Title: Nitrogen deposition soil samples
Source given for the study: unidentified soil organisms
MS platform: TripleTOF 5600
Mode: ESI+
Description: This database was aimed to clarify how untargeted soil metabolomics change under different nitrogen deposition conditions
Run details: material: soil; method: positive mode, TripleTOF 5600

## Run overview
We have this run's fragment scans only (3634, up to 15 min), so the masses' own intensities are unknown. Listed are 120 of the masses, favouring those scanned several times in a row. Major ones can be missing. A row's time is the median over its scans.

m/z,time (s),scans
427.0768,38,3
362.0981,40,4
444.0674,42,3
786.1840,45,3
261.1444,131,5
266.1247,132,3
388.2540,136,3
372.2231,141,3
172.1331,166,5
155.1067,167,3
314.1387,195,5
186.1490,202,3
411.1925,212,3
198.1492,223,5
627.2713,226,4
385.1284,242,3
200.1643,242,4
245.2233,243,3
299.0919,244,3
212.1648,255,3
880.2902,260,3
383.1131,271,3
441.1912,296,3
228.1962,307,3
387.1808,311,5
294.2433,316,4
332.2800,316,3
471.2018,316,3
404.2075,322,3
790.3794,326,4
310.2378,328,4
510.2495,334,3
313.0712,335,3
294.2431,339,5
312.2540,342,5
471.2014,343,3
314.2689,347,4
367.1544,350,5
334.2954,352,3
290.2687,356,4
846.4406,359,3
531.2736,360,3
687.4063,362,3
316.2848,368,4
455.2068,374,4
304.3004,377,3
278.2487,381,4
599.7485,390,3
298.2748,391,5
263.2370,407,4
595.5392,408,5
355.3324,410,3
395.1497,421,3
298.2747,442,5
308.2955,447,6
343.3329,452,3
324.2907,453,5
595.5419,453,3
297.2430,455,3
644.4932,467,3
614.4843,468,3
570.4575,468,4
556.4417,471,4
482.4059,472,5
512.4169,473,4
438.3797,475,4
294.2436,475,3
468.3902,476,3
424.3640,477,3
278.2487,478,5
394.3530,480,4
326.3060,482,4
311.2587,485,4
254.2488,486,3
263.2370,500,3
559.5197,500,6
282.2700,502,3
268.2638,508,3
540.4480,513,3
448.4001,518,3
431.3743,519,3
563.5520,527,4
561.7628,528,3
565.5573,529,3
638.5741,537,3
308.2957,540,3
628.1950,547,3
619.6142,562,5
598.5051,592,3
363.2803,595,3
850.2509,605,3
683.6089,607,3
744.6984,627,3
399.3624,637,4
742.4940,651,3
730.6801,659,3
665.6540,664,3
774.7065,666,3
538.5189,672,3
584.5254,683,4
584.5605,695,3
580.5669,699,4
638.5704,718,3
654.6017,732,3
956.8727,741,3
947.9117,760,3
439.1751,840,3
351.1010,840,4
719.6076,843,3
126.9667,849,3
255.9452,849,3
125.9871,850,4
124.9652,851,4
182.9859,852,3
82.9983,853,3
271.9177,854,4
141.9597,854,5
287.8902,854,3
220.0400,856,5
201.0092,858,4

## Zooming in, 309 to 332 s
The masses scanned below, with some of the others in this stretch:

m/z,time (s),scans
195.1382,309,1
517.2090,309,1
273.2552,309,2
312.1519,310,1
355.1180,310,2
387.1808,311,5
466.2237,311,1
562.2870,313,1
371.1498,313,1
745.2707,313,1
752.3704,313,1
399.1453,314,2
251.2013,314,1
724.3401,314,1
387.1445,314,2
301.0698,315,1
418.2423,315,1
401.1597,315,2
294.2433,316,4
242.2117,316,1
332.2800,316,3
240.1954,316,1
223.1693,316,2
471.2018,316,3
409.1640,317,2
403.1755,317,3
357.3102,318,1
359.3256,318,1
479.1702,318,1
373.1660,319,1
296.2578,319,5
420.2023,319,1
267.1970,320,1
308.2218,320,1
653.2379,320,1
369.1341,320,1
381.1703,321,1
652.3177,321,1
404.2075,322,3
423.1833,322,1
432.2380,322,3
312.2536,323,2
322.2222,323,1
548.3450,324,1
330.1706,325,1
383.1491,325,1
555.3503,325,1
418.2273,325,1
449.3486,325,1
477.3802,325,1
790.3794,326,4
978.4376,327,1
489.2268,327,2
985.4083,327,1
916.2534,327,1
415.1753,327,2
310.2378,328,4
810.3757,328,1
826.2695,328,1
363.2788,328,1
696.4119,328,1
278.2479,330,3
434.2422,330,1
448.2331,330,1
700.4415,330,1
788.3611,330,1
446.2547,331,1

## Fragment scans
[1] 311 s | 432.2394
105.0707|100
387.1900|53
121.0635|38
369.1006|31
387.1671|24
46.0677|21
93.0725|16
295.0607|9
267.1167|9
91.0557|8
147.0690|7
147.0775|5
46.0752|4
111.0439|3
The ion is C24H34NO6+. This scan alone may not settle the call.

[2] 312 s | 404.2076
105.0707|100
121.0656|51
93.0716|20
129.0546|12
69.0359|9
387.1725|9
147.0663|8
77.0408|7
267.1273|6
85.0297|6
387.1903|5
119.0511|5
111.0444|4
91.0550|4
The ion is C22H30NO6+.
Assigned peaks: 85.0297 C4H5O2+ | 93.0716 C7H9+ | 105.0707 C8H9+ | 111.0444 C6H7O2+ | 121.0656 C8H9O+ | 129.0546 C6H9O3+ | 147.0663 C6H11O4+

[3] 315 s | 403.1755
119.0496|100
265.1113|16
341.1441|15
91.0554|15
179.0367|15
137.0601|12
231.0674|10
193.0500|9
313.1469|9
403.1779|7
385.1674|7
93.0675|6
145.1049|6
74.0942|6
C22H27O7+; most likely C22H26O7 as [M+H]+. No structure assigned. This scan alone may not settle the call.
Assigned peaks: 91.0554 C7H7+ | 119.0496 C8H7O+ | 137.0601 C8H9O2+ | 193.0500 C10H9O4+ | 231.0674 C13H11O4+ | 313.1469 C19H21O4+ (C3H6O3 lost) | 385.1674 C22H25O6+ (H2O lost) | 403.1779 C22H27O7+ precursor
Candidates for C22H26O7 [M+H]+, with the chance of each: Cc1ccc(C2OC3COC(c4ccc(CO)cc4)OC3C(C(O)CO)O2)cc1 (in silico), p=5% | Cc1ccc(C2OCC3OC(c4ccc(CO)cc4)OC(C(O)CO)C3O2)cc1 (in silico), p=3% | Cc1ccc(C(=O)OCC(O)C(O)C(O)C2COC(c3ccc(C)cc3)O2)cc1 (in silico), p=3% | other, p=89%

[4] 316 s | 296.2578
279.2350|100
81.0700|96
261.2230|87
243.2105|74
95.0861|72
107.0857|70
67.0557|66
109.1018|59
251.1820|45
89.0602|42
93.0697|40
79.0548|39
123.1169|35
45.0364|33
The ion is C18H34NO2+.
Assigned peaks: 67.0557 C5H7+ | 79.0548 C6H7+ | 81.0700 C6H9+ | 93.0697 C7H9+ | 95.0861 C7H11+ | 107.0857 C8H11+ | 109.1018 C8H13+ | 123.1169 C9H15+ | 243.2105 C18H27+ (2 H2O + NH3 lost) | 261.2230 C18H29O+ (H2O + NH3 lost) | 279.2350 C18H31O2+ (NH3 lost)

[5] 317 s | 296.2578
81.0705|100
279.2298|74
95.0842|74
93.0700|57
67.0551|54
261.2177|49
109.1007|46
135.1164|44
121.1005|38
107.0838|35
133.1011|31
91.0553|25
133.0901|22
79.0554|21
The ion is C18H34NO2+.
Assigned peaks: 67.0551 C5H7+ | 79.0554 C6H7+ | 81.0705 C6H9+ | 91.0553 C7H7+ | 93.0700 C7H9+ | 95.0842 C7H11+ | 109.1007 C8H13+ | 121.1005 C9H13+ | 133.1011 C10H13+ | 135.1164 C10H15+ | 279.2298 C18H31O2+ (NH3 lost)

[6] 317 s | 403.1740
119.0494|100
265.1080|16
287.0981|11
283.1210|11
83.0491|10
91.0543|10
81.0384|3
C22H27O7+; most likely C22H26O7 as [M+H]+. No structure assigned.
Assigned peaks: 83.0491 C5H7O+ | 91.0543 C7H7+ | 119.0494 C8H7O+ | 265.1080 C14H17O5+ | 283.1210 C14H19O6+

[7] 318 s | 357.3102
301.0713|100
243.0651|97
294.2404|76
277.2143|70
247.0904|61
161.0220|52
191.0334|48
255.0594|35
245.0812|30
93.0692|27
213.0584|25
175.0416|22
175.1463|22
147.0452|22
Not annotated.

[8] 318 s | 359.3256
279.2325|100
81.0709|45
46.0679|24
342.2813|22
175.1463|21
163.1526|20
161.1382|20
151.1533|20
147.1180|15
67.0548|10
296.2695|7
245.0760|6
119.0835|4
Small ions: 147.1180 C11H15+, 81.0709 C6H9+, 67.0548 C5H7+.

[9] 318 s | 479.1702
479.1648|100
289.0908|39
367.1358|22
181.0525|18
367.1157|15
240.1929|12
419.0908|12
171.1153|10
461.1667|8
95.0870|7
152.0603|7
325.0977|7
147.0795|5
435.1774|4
Precursor loses CO2 to 435.1774. Small ions: 95.0870 C7H11+.

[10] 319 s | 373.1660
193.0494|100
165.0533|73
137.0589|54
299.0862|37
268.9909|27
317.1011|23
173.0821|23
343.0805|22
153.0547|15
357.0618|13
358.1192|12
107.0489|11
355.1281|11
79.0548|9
C21H25O6+; most likely C21H24O6 as [M+H]+. No structure assigned.
Assigned peaks: 79.0548 C6H7+ | 107.0489 C7H7O+ | 137.0589 C8H9O2+ | 153.0547 C8H9O3+ | 165.0533 C9H9O3+ | 173.0821 C8H13O4+ | 193.0494 C10H9O4+ | 317.1011 C17H17O6+ (C4H8 lost)

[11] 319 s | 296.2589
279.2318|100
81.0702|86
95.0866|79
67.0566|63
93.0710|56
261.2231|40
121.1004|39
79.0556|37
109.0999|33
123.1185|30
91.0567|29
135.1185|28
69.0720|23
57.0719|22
The ion is C18H34NO2+.
Assigned peaks: 79.0556 C6H7+ | 81.0702 C6H9+ | 93.0710 C7H9+ | 95.0866 C7H11+ | 109.0999 C8H13+ | 121.1004 C9H13+ | 123.1185 C9H15+ | 135.1185 C10H15+ | 261.2231 C18H29O+ (H2O + NH3 lost) | 279.2318 C18H31O2+ (NH3 lost)

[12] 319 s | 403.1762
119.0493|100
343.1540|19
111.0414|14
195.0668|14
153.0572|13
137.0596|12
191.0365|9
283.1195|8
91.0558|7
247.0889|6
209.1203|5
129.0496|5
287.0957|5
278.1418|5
Tentative composition C22H27O7+.
Assigned peaks: 91.0558 C7H7+ | 119.0493 C8H7O+ | 137.0596 C8H9O2+ | 195.0668 C10H11O4+ | 283.1195 C14H19O6+ | 343.1540 C20H23O5+ (C2H4O2 lost)

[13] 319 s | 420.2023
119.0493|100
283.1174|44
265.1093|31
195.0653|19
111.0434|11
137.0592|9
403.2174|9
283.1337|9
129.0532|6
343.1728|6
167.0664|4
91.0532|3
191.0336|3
Elutes with scan 3, and together they fit one molecule, C22H26O7, as [M+H]+ there and [M+NH4]+ here. That would make the ion C22H30NO7+.
Assigned peaks: 111.0434 C6H7O2+ | 119.0493 C8H7O+ | 137.0592 C8H9O2+ | 195.0653 C10H11O4+ | 265.1093 C14H17O5+ | 283.1174 C14H19O6+ | 283.1337 C18H19O3+ | 343.1728 C17H27O7+ (C5H3N lost)

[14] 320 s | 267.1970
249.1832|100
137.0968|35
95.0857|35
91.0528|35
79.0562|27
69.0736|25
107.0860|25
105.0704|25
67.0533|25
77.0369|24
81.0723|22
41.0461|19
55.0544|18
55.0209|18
C16H27O3+; most likely C16H26O3 as [M+H]+. No structure assigned.
Assigned peaks: 55.0544 C4H7+ | 67.0533 C5H7+ | 95.0857 C7H11+ | 105.0704 C8H9+ | 107.0860 C8H11+ | 137.0968 C9H13O+ | 249.1832 C16H25O2+ (H2O lost)

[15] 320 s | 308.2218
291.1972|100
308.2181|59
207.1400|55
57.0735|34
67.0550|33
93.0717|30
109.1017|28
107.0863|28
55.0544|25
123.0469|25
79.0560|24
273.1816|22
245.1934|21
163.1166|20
Precursor loses NH3 to 291.1972. Small ions: 109.1017 C8H13+, 107.0863 C8H11+, 79.0560 C6H7+, 67.0550 C5H7+, 55.0544 C4H7+.

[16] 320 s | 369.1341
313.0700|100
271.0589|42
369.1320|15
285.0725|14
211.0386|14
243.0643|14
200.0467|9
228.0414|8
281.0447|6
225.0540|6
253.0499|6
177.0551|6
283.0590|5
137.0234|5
C21H21O6+; most likely C21H20O6 as [M+H]+. No structure assigned.
Assigned peaks: 137.0234 C7H5O3+ | 177.0551 C10H9O3+ | 211.0386 C13H7O3+ | 225.0540 C14H9O3+ | 243.0643 C14H11O4+ | 253.0499 C15H9O4+ | 271.0589 C15H11O5+ (C6H10O lost) | 281.0447 C16H9O5+ (C5H12O lost) | 283.0590 C16H11O5+ (C5H10O lost) | 313.0700 C17H13O6+ (C4H8 lost) | 369.1320 C21H21O6+ precursor
Candidates for C21H20O6 [M+H]+, with the chance of each: Glycycoumarin, COc1c(CC=C(C)C)c(O)cc2oc(=O)c(-c3ccc(O)cc3O)cc12, p=29% | Glicoricone, COc1c(CC=C(C)C)c(O)cc(O)c1-c1coc2cc(O)ccc2c1=O, p=8% | 7-O-Methylluteone, COc1cc2occ(-c3ccc(O)cc3O)c(=O)c2c(O)c1CC=C(C)C, p=6% | COc1cc(O)c(CC=C(C)C)c(O)c1-c1coc2cc(O)ccc2c1=O (in silico), p=5% | COc1cc(-c2coc3c(CC=C(C)C)c(O)ccc3c2=O)c(O)cc1O (in silico), p=4% | other, p=48%

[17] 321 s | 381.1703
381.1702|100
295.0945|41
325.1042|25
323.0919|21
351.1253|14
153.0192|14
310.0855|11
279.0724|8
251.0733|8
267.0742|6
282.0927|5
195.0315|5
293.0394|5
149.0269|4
C23H25O5+; most likely C23H24O5 as [M+H]+. No structure assigned.
Assigned peaks: 153.0192 C7H5O4+ | 295.0945 C18H15O4+ (C5H10O lost) | 323.0919 C19H15O5+ (C4H10 lost) | 351.1253 C21H19O5+ (C2H6 lost) | 381.1702 C23H25O5+ precursor
Candidates for C23H24O5 [M+H]+, with the chance of each: COc1c(O)cc(-c2coc3cc(C)cc(OC)c3c2=O)cc1CC=C(C)C, p=15% | COc1cc2c(cc1CC=C(C)C)C(=O)C(=Cc1ccc(OC)c(OC)c1)O2, p=5% | COc1ccc(-c2oc3cc(C)cc(O)c3c(=O)c2CC=C(C)C)cc1OC, p=4% | COc1ccc(-c2oc3cccc(OC)c3c(=O)c2CC=C(C)C)c(OC)c1, p=4% | COc1ccc(-c2coc3cc(OC)c(CC=C(C)C)c(OC)c3c2=O)cc1, p=3% | other, p=69%

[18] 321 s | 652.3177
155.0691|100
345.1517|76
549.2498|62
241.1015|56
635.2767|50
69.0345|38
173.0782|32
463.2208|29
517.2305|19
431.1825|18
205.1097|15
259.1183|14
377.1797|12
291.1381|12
Tentative composition C29H50NO15+. This scan alone may not settle the call.
Assigned peaks: 69.0345 C4H5O+ | 155.0691 C8H11O3+ | 241.1015 C19H13+ | 259.1183 C12H19O6+ | 291.1381 C20H19O2+ | 377.1797 C17H29O9+ | 463.2208 C21H35O11+ | 517.2305 C24H37O12+ | 549.2498 C25H41O13+

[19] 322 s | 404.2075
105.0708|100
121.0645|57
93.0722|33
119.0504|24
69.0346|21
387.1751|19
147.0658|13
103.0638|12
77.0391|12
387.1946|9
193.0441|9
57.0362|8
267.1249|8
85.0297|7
C22H30NO6+; most likely C22H26O6 as [M+NH4]+. No structure assigned.
Assigned peaks: 69.0346 C4H5O+ | 77.0391 C6H5+ | 85.0297 C4H5O2+ | 105.0708 C8H9+ | 119.0504 C8H7O+ | 121.0645 C8H9O+ | 147.0658 C6H11O4+ | 267.1249 C14H19O5+
Candidates for C22H26O6 [M+NH4]+, with the chance of each: Cc1ccc(C2OC3COC(c4ccc(C)cc4)OC3C(C(O)CO)O2)cc1, p=47% | Cc1ccc(C2OCC(C(O)C(O)C3COC(c4ccc(C)cc4)O3)O2)cc1, p=9% | Cc1ccccc1C1OC2COC(c3ccccc3C)OC2C(C(O)CO)O1, p=4% | Cc1ccc(C2OCC(C3OC(c4ccc(C)cc4)OC3C(O)CO)O2)cc1, p=3% | other, p=37%

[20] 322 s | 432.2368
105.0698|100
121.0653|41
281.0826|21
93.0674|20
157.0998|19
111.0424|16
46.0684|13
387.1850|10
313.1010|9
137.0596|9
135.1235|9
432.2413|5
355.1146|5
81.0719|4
C24H34NO6+; most likely C24H30O6 as [M+NH4]+. No structure assigned. This scan alone may not settle the call.
Assigned peaks: 105.0698 C8H9+ | 121.0653 C8H9O+ | 137.0596 C8H9O2+ | 432.2413 C24H34NO6+ precursor

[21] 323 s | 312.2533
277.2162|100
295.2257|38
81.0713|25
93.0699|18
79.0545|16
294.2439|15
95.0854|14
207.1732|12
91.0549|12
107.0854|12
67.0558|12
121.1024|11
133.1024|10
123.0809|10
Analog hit: 5-(1,2,4a,5-tetramethyl-7-oxo-3,4,8,8a-tetrahydro-2H-naphthalen-1-yl)-3-methylpentanoic acid | CC1=CC(=O)CC2C1(C)CCC(C)C2(C)CCC(C)CC(=O)O | [M+NH4]+ | delta -26.0157 | -C2H2. That gives C18H30O3 ([M+NH4]+). The link is tentative.
Assigned peaks: 67.0558 C5H7+ | 79.0545 C6H7+ | 81.0713 C6H9+ | 91.0549 C7H7+ | 93.0699 C7H9+ | 95.0854 C7H11+ | 107.0854 C8H11+ | 121.1024 C9H13+ | 123.0809 C8H11O+ | 133.1024 C10H13+ | 277.2162 C18H29O2+ (H2O + NH3 lost) | 295.2257 C18H31O3+ (NH3 lost)

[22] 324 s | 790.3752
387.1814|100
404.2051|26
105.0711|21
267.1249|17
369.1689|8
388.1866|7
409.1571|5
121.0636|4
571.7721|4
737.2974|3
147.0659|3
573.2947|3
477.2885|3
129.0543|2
Appears at about the same time as scan 19, and together they fit one molecule, C22H26O6, as [M+NH4]+ there and [2M+NH4]+ here. So this ion is probably C44H56NO12+.
Assigned peaks: 105.0711 C8H9+ | 121.0636 C8H9O+ | 267.1249 C14H19O5+ | 369.1689 C22H25O5+ | 387.1814 C22H27O6+ | 409.1571 C31H21O+

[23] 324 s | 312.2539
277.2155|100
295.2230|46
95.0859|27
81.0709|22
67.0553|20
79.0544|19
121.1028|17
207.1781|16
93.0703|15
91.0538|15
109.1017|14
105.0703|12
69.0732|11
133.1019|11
The ion is C18H34NO3+.
Assigned peaks: 67.0553 C5H7+ | 79.0544 C6H7+ | 81.0709 C6H9+ | 91.0538 C7H7+ | 93.0703 C7H9+ | 95.0859 C7H11+ | 105.0703 C8H9+ | 109.1017 C8H13+ | 121.1028 C9H13+ | 133.1019 C10H13+ | 277.2155 C18H29O2+ (H2O + NH3 lost)

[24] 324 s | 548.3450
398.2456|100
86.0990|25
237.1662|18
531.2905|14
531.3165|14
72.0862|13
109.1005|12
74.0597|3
Precursor loses NH3 to 531.3165. Candidate ion formulas, none certain: C27H50NO10+, score 0.21.

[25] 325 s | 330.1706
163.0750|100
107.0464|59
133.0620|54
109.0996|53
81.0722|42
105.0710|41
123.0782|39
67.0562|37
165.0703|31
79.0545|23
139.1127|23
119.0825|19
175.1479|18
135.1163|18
Tentative composition C19H24NO4+. Much of the strong signal is not assigned to this ion.

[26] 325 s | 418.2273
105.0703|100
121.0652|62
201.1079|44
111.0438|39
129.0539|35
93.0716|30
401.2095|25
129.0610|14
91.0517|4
Small ions: 105.0703 C8H9+, 93.0716 C7H9+.

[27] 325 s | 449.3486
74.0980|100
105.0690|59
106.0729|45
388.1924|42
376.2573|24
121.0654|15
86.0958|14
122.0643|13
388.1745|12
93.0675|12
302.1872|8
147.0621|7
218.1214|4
Small ions: 86.0958 C5H12N+, 74.0980 C4H12N+. Candidate ion formulas, none certain: C25H45N4O3+, score 0.14.

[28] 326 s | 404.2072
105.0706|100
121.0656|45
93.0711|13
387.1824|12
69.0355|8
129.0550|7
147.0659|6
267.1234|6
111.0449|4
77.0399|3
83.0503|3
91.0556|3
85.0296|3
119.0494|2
The ion is C22H30NO6+.
Assigned peaks: 93.0711 C7H9+ | 105.0706 C8H9+ | 121.0656 C8H9O+ | 129.0550 C6H9O3+ | 147.0659 C6H11O4+ | 267.1234 C14H19O5+ | 387.1824 C22H27O6+ (NH3 lost)

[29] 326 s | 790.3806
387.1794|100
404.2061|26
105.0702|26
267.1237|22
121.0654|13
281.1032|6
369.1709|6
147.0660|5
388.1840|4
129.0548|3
Appears at about the same time as scan 19, and the two masses fit one molecule, C22H26O6, as [M+NH4]+ there and [2M+NH4]+ here. The ion is then C44H56NO12+.
Assigned peaks: 105.0702 C8H9+ | 121.0654 C8H9O+ | 147.0660 C6H11O4+ | 267.1237 C14H19O5+ | 281.1032 C14H17O6+ | 369.1709 C22H25O5+ | 387.1794 C22H27O6+ | 404.2061 C22H30NO6+

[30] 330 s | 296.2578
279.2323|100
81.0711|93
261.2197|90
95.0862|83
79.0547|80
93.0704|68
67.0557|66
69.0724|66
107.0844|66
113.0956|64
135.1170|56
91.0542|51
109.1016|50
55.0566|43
Tentative composition C18H34NO2+.
Assigned peaks: 67.0557 C5H7+ | 79.0547 C6H7+ | 81.0711 C6H9+ | 91.0542 C7H7+ | 93.0704 C7H9+ | 95.0862 C7H11+ | 107.0844 C8H11+ | 109.1016 C8H13+ | 113.0956 C7H13O+ | 135.1170 C10H15+ | 261.2197 C18H29O+ (H2O + NH3 lost) | 279.2323 C18H31O2+ (NH3 lost)

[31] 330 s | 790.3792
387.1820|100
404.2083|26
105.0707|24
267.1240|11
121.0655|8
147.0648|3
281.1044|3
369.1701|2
Appears at about the same time as scan 19, and together they fit one molecule, C22H26O6, as [M+NH4]+ there and [2M+NH4]+ here. So this ion is probably C44H56NO12+.
Assigned peaks: 105.0707 C8H9+ | 121.0655 C8H9O+ | 267.1240 C14H19O5+ | 387.1820 C22H27O6+ | 404.2083 C22H30NO6+

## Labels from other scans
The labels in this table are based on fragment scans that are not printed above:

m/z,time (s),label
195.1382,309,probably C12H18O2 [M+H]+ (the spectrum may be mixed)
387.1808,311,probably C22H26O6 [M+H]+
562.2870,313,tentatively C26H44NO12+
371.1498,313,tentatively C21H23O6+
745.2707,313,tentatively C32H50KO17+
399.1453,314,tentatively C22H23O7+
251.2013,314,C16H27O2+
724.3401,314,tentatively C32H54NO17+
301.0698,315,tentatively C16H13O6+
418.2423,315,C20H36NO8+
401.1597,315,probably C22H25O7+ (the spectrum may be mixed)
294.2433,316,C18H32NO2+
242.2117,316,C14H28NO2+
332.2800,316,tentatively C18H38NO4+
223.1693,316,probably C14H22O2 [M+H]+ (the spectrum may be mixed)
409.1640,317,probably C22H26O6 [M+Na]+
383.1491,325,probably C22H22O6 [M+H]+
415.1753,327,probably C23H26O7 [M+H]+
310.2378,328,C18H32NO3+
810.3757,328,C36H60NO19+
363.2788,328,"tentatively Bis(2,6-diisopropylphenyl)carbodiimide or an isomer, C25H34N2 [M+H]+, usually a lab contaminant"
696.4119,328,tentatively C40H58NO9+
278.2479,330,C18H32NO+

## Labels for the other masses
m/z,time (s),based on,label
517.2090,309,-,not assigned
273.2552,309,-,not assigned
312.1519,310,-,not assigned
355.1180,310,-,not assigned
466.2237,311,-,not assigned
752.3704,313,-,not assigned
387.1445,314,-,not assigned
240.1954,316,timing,probably [M+NH4]+ of the molecule that gives 223.1693 (C14H22O2)
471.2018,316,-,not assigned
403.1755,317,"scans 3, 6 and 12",probably C22H26O7 [M+H]+
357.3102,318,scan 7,not assigned
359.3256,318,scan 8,not assigned
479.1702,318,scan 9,not assigned
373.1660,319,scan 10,probably C21H24O6 [M+H]+
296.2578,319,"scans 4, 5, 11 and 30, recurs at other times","C18H34NO2+ (perhaps background, or a peak's tail)"
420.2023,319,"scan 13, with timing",probably [M+NH4]+ of the molecule that gives 403.1755 (C22H26O7)
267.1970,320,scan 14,probably C16H26O3 [M+H]+
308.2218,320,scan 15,not assigned
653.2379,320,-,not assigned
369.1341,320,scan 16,probably C21H20O6 [M+H]+
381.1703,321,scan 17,probably C23H24O5 [M+H]+
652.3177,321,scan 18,tentatively C29H50NO15+
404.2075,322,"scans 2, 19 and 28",probably C22H26O6 [M+NH4]+
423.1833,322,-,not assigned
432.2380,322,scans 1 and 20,probably C24H30O6 [M+NH4]+
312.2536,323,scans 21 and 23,probably C18H30O3 [M+NH4]+
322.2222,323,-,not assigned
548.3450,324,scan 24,not assigned
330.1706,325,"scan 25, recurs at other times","tentatively C19H24NO4+ (the spectrum may be mixed) (perhaps background, or a peak's tail)"
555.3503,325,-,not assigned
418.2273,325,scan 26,not assigned
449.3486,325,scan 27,not assigned
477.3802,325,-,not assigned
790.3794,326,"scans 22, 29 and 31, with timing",probably [2M+NH4]+ of the molecule that gives 404.2075 (C22H26O6)
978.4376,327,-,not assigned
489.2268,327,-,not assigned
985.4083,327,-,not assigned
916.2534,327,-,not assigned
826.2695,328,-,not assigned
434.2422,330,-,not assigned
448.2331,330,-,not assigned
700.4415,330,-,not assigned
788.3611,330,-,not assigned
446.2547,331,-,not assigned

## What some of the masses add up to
- At 316 s, 2 masses probably come from one molecule, C14H22O2: 223.1693 [M+H]+ and 240.1954 [M+NH4]+.
- At 317 s, 2 masses probably come from one molecule, C22H26O7: 403.1755 [M+H]+ and 420.2023 [M+NH4]+.
- At 322 s, 2 masses probably come from one molecule, C22H26O6: 404.2075 [M+NH4]+ and 790.3794 [2M+NH4]+.